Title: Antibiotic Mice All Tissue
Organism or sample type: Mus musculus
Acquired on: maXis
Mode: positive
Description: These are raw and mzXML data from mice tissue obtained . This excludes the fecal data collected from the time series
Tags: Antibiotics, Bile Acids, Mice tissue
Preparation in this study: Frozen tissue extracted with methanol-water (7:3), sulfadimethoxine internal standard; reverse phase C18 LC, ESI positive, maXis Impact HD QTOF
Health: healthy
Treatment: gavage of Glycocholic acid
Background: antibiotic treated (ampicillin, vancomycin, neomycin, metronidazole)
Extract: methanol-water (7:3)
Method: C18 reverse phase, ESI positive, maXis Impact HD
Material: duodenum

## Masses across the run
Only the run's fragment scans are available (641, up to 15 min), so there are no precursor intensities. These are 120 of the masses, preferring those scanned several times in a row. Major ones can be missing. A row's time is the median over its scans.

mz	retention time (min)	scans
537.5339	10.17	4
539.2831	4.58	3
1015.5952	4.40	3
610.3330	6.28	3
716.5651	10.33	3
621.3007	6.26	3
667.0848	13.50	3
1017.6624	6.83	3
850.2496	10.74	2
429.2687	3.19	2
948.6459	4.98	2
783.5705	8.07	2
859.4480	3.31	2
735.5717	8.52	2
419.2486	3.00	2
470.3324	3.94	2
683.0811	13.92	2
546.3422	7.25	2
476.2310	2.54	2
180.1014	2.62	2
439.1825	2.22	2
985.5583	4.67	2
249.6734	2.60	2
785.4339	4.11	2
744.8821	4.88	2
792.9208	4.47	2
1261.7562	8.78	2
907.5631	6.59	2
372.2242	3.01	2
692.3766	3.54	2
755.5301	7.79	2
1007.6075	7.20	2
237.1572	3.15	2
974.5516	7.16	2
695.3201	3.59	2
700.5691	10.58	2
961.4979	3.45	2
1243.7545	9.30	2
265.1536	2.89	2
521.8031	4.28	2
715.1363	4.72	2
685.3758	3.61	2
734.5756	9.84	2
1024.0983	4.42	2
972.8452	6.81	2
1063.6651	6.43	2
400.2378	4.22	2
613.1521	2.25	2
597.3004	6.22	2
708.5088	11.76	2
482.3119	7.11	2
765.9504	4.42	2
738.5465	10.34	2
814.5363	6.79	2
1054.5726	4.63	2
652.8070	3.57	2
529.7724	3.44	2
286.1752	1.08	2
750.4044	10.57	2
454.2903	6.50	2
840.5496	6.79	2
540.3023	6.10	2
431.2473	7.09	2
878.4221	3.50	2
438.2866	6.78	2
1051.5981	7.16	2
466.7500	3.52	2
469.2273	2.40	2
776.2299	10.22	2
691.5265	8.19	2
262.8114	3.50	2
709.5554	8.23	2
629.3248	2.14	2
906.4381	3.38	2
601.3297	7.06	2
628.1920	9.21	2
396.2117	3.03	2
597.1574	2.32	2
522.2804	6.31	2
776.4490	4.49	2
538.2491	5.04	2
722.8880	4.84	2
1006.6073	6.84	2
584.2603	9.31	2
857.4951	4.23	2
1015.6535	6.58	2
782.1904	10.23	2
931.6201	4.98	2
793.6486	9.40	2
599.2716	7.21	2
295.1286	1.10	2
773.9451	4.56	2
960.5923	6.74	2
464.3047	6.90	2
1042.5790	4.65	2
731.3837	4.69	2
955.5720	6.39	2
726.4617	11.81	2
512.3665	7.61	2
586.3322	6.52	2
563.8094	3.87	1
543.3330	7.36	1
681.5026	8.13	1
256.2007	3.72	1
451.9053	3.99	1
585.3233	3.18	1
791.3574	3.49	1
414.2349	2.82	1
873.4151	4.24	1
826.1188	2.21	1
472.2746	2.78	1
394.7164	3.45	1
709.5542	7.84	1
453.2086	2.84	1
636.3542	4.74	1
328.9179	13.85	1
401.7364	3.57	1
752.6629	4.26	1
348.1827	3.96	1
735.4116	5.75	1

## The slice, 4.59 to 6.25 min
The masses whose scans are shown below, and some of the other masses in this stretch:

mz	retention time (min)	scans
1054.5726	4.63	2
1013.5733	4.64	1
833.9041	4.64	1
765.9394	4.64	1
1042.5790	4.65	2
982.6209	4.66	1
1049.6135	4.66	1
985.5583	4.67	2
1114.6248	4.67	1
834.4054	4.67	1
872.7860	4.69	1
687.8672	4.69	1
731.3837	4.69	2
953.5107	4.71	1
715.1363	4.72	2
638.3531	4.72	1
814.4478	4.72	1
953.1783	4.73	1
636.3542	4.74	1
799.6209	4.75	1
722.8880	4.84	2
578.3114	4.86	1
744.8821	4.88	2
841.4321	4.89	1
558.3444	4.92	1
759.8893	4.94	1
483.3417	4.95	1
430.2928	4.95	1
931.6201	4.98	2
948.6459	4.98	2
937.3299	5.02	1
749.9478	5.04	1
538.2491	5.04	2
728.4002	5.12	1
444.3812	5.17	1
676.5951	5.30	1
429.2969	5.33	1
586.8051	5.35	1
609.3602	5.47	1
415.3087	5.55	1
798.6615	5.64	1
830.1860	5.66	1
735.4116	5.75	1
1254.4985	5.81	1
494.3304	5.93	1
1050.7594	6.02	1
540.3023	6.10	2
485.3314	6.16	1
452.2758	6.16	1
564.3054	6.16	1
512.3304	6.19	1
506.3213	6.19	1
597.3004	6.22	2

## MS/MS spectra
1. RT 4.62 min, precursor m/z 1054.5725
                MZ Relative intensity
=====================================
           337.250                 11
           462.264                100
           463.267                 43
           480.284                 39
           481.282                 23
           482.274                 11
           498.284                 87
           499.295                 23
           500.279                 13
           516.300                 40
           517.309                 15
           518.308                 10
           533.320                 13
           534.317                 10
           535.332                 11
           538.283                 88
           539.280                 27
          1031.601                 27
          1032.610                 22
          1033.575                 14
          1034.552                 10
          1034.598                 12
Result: The ion is C52H90N2NaO14S2+. What was isolated is the M+1 isotope of that ion.

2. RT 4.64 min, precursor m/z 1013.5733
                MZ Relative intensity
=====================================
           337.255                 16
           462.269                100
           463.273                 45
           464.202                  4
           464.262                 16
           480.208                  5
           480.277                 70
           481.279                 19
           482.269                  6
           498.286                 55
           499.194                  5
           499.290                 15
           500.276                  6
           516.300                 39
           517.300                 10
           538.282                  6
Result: Tentative composition C52H89N2O13S2+. Another ion of the same compound would help confirm this.
Peak formulas, by exact mass:
  500.276: C32H38NO4+

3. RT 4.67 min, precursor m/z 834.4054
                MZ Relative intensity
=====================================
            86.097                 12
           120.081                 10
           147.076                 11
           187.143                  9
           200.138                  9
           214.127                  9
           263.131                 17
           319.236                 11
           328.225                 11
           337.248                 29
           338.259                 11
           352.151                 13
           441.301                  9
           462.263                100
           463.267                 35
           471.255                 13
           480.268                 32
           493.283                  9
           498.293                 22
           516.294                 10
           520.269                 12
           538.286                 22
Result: Low-mass fragments fit 120.081 C8H10N+, 86.097 C5H12N+.

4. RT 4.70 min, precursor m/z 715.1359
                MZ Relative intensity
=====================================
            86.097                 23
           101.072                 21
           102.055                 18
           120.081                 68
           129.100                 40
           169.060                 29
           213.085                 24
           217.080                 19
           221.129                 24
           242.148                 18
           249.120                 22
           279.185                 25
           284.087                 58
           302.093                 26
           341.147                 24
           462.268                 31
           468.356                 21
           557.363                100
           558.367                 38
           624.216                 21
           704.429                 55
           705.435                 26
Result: Low-mass fragments fit 120.081 C8H10N+, 102.055 C4H8NO2+, 86.097 C5H12N+.

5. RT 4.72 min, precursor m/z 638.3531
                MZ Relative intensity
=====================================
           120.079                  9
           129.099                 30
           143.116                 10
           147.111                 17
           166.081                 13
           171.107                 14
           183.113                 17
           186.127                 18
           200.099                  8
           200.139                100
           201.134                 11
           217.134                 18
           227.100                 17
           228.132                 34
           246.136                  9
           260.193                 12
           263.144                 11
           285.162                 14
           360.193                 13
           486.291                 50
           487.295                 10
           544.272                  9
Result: Low-mass fragments fit 147.111 C6H15N2O2+.

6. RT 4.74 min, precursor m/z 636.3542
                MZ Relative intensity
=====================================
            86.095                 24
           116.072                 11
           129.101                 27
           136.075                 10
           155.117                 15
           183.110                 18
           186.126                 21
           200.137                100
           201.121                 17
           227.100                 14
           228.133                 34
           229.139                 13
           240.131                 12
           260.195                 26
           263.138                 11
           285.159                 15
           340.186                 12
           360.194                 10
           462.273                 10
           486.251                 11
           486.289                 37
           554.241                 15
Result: Low-mass fragments fit 86.095 C5H12N+.

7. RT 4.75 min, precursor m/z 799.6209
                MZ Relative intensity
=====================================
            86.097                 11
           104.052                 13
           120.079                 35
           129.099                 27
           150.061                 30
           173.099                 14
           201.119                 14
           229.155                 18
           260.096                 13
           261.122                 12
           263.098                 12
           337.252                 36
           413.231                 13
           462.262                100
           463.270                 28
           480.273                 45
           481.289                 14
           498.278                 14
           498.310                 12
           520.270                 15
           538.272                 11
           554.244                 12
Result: Low-mass fragments fit 86.097 C5H12N+.

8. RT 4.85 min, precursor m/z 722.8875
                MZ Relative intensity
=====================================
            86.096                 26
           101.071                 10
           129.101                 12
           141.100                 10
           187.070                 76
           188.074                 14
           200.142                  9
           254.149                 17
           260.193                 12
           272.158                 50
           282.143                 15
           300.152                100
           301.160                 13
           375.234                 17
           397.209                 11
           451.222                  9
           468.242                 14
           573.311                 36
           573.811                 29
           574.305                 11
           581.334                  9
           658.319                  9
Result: Low-mass fragments fit 101.071 C4H9N2O+, 86.096 C5H12N+.

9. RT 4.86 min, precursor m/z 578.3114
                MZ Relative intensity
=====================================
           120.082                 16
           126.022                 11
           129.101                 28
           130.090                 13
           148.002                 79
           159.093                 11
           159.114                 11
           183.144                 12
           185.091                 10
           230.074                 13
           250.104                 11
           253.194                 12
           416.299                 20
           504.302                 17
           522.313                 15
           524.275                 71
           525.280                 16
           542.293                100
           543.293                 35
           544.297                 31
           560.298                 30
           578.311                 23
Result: Tentative composition C29H49NNaO7S+. A better scan would help confirm this.
Peak formulas, by exact mass:
  578.311: C29H49NNaO7S+ precursor
  560.298: C29H47NNaO6S+ (H2O lost)
  250.104: C11H17NNaO4+
  185.091: C11H14NaO+
  126.022: C2H8NO3S+

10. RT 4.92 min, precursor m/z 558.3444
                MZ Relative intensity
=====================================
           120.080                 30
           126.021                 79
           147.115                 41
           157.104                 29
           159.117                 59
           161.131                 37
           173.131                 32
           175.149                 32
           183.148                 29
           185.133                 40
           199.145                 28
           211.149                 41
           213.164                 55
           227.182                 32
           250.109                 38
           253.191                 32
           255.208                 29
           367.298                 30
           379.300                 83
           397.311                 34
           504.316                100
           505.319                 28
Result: C29H52NO7S+; most likely C29H51NO7S as [M+H]+. No structure assigned. Class: Steroids and steroid derivatives.
Chance of each structure for C29H51NO7S [M+H]+:
  0.08 CC(CCCC(C)C1CCC2C3C(O)CC4CC(O)CC(O)C4(C)C3CCC12C)C(=O)NCCS(=O)(=O)O
  0.04 CC(CCCC(C)C1CCC2C3C(O)CC4CC(O)CCC4(C)C3CC(O)C12C)C(=O)NCCS(=O)(=O)O
  0.88 none of these
Peak formulas, by exact mass:
  504.316: C29H46NO4S+ (3 H2O lost)
  367.298: C26H39O+
  255.208: C19H27+
  250.109: C10H20NO4S+
  227.182: C14H27S+
  185.133: C14H17+
  173.131: C13H17+
  161.131: C12H17+
  159.117: C12H15+
  157.104: C9H17S+
  147.115: C11H15+
  126.021: C2H8NO3S+
  120.080: C8H10N+

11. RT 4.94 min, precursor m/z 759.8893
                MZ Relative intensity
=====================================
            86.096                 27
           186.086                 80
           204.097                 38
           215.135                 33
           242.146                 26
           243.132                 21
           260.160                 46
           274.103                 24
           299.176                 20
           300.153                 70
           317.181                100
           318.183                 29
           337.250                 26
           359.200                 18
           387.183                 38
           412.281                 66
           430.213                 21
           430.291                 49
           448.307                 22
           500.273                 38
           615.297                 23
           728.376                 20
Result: Low-mass fragments fit 86.096 C5H12N+.

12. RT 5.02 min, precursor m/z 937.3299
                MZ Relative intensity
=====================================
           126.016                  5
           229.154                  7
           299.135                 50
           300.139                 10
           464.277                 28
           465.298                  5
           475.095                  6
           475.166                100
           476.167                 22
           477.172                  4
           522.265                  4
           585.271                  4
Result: Tentatively Bilirubin diglucuronide, C=CC1=C(C)C(=Cc2[nH]c(Cc3[nH]c(C=C4NC(=O)C(C)=C4C=C)c(C)c3CCC(=O)OC3OC(C(=O)O)C(O)C(O)C3O)c(CCC(=O)OC3OC(C(=O)O)C(O)C(O)C3O)c2C)NC1=O or a related isomer (C45H52N4O18, [M+H]+). Class: Tetrapyrroles and derivatives.
Chance of each structure for C45H52N4O18 [M+H]+:
  0.30 Bilirubin diglucuronide, C=CC1=C(C)C(=Cc2[nH]c(Cc3[nH]c(C=C4NC(=O)C(C)=C4C=C)c(C)c3CCC(=O)OC3OC(C(=O)O)C(O)C(O)C3O)c(CCC(=O)OC3OC(C(=O)O)C(O)C(O)C3O)c2C)NC1=O
  0.04 C=CC1=C(C)C(OC(=O)C2OC(O)C(O)C(O)C2O)=NC1=Cc1[nH]c(Cc2[nH]c(C=C3N=C(OC(=O)C4OC(O)C(O)C(O)C4O)C(C=C)=C3C)c(C)c2CCC(=O)O)c(CCC(=O)O)c1C
  0.66 none of these
Peak formulas, by exact mass:
  229.154: C11H21N2O3+

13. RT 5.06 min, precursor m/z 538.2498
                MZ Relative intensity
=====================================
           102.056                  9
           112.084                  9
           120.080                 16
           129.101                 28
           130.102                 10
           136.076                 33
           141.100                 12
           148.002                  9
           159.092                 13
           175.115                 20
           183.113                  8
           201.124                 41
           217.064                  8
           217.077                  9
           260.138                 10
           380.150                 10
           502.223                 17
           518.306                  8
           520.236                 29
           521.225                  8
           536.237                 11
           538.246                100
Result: Ranked ion formulas (unconfirmed): C30H34F2N3O4+, score 0.19; C27H35F3N3O5+, score 0.18. Losses from the precursor: NH3 to 521.225, H2O to 520.236. Low-mass fragments fit 136.076 C8H10NO+, 120.080 C8H10N+.

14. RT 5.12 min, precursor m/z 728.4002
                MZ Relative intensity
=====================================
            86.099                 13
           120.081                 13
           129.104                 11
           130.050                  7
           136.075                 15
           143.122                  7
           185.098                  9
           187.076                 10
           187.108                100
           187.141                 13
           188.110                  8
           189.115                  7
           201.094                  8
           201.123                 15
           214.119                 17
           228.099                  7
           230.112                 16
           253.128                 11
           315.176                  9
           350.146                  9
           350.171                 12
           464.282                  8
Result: Low-mass fragments fit 130.050 C5H8NO3+, 120.081 C8H10N+.

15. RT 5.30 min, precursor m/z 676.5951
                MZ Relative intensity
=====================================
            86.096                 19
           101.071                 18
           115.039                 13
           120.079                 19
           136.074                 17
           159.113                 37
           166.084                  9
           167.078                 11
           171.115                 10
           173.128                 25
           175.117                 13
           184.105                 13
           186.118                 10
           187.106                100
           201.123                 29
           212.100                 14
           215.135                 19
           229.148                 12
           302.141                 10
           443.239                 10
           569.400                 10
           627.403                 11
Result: Low-mass fragments fit 101.071 C4H9N2O+, 86.096 C5H12N+.

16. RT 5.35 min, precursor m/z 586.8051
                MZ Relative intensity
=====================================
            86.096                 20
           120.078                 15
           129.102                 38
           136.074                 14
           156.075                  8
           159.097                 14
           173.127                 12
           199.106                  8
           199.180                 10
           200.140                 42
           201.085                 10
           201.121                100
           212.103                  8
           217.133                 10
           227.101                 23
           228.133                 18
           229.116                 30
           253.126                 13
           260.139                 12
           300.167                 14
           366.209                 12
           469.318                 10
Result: Low-mass fragments fit 86.096 C5H12N+.

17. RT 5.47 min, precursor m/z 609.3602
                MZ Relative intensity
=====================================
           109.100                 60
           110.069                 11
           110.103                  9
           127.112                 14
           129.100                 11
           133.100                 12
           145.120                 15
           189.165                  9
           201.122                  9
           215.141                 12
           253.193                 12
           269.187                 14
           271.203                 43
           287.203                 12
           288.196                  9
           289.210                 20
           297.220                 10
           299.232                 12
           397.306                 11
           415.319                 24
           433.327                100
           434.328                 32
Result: Losses from the precursor: C6H8O6 to 433.327.

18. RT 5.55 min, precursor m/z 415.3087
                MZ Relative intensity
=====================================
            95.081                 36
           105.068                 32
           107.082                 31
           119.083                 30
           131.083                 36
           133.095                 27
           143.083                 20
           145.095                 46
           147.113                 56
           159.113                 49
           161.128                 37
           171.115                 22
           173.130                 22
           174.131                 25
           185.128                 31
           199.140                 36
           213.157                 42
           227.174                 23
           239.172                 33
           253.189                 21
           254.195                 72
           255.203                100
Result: Low-mass fragments fit 145.095 C6H13N2O2+, 133.095 C5H13N2O2+.

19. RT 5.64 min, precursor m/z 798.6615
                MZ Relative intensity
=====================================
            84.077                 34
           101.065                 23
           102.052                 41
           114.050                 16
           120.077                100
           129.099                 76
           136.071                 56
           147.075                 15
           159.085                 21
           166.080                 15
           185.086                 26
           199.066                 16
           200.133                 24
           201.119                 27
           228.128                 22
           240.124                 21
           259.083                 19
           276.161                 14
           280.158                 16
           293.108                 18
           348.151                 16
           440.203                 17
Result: Low-mass fragments fit 147.075 C5H11N2O3+.

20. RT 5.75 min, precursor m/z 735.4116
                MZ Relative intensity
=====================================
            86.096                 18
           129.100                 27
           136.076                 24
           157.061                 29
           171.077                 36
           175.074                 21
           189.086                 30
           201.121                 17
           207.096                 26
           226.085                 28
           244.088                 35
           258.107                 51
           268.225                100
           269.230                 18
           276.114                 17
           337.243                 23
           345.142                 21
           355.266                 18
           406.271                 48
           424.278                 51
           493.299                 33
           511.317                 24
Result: Low-mass fragments fit 136.076 C8H10NO+, 86.096 C5H12N+.

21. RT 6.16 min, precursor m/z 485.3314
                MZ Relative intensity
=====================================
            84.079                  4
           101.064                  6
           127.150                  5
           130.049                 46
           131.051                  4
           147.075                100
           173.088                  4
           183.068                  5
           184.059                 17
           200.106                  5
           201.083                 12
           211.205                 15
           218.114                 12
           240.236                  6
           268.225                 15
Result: C24H45N4O6+; most likely C24H44N4O6 as [M+H]+. No structure assigned. Class: Carboxylic acids and derivatives.
Chance of each structure for C24H44N4O6 [M+H]+:
  0.49 CCCCCCCCCCCCCC(=O)NCC(=O)NC(C)C(=O)NC(CCC(N)=O)C(=O)O
  0.51 none of these
Peak formulas, by exact mass:
  268.225: C16H30NO2+
  218.114: C8H16N3O4+
  211.205: C14H27O+
  200.106: C13H14NO+
  184.059: C8H10NO4+
  147.075: C5H11N2O3+
  130.049: C5H8NO3+
  84.079: C5H10N+

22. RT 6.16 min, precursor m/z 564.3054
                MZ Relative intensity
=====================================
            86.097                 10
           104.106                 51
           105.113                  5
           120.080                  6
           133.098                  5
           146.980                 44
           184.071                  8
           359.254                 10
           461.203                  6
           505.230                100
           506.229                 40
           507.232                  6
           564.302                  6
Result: Likely the lipid LPC 20:5 (C28H48NO7P, [M+Na]+).
Peak formulas, by exact mass:
  564.302: C28H48NNaO7P+ precursor
  506.229: C24H38NNaO7P+ (C4H10 lost)
  505.230: C25H39NaO7P+ (C3H9N lost)
  461.203: C23H35NaO6P+
  120.080: C8H10N+
  104.106: C5H14NO+
  86.097: C5H12N+

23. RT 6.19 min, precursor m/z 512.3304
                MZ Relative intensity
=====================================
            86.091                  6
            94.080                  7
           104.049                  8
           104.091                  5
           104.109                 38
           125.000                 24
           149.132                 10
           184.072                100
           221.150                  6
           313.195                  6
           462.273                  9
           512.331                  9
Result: A weak lead: LPC 16:0;O, C24H50NO8P, [M+H]+.
Peak formulas, by exact mass:
  512.331: C24H51NO8P+ precursor
  184.072: C5H15NO4P+
  149.132: C11H17+
  125.000: C2H6O4P+
  104.049: C7H6N+

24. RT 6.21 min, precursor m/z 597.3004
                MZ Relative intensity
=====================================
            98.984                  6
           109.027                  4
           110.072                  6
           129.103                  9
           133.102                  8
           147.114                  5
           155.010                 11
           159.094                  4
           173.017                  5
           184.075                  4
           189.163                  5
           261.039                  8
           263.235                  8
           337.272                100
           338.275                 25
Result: A weak lead: LPI 18:2, C27H49O12P, [M+H]+.
Peak formulas, by exact mass:
  337.272: C21H37O3+
  263.235: C18H31O+
  261.039: C13H9O6+
  189.163: C14H21+
  155.010: C3H8O5P+
  133.102: C10H13+
  109.027: C6H5O2+
  98.984: H4O4P+

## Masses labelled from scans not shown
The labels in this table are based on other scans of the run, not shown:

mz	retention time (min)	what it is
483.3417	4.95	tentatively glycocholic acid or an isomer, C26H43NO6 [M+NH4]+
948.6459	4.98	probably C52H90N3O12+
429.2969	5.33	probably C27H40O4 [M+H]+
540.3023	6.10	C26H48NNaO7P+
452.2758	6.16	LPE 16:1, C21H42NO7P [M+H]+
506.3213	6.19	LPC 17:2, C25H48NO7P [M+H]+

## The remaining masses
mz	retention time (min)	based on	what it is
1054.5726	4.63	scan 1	perhaps an isotope peak of C52H90N2NaO14S2+
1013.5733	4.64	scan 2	tentatively C52H89N2O13S2+
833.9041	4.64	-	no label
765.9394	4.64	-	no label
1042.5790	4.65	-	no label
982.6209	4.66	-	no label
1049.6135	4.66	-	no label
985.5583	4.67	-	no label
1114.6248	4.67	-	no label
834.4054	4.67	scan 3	no label
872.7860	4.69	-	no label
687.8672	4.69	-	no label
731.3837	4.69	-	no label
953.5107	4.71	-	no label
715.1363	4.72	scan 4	no label
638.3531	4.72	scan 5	no label
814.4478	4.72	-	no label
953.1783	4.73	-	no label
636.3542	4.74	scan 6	no label
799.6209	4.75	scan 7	no label
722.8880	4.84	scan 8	no label
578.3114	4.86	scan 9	tentatively C29H49NNaO7S+
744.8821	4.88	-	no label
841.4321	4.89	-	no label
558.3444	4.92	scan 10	probably C29H51NO7S [M+H]+
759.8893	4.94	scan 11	no label
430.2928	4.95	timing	probably [M+H-2H2O]+ of the molecule that gives 483.3417 (tentatively glycocholic acid or an isomer)
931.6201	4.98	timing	probably [2M+H]+ of the molecule that gives 483.3417 (tentatively glycocholic acid or an isomer)
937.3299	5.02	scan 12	tentatively Bilirubin diglucuronide or an isomer, C45H52N4O18 [M+H]+
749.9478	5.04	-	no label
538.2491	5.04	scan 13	no label
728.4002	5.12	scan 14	no label
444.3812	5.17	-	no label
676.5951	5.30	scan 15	no label
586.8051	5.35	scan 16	no label
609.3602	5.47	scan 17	no label
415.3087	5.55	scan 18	no label
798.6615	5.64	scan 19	no label
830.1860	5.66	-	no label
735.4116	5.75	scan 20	no label
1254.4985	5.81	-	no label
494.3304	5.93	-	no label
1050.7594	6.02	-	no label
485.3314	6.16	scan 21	probably C24H44N4O6 [M+H]+
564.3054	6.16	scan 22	likely LPC 20:5, C28H48NO7P [M+Na]+
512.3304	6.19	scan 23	tentatively LPC 16:0;O, C24H50NO8P [M+H]+
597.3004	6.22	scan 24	tentatively LPI 18:2, C27H49O12P [M+H]+

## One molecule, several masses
- At 4.95 min, 3 masses probably come from one molecule, tentatively glycocholic acid or an isomer (C26H43NO6): 483.3417 [M+NH4]+, 430.2928 [M+H-2H2O]+ and 931.6201 [2M+H]+.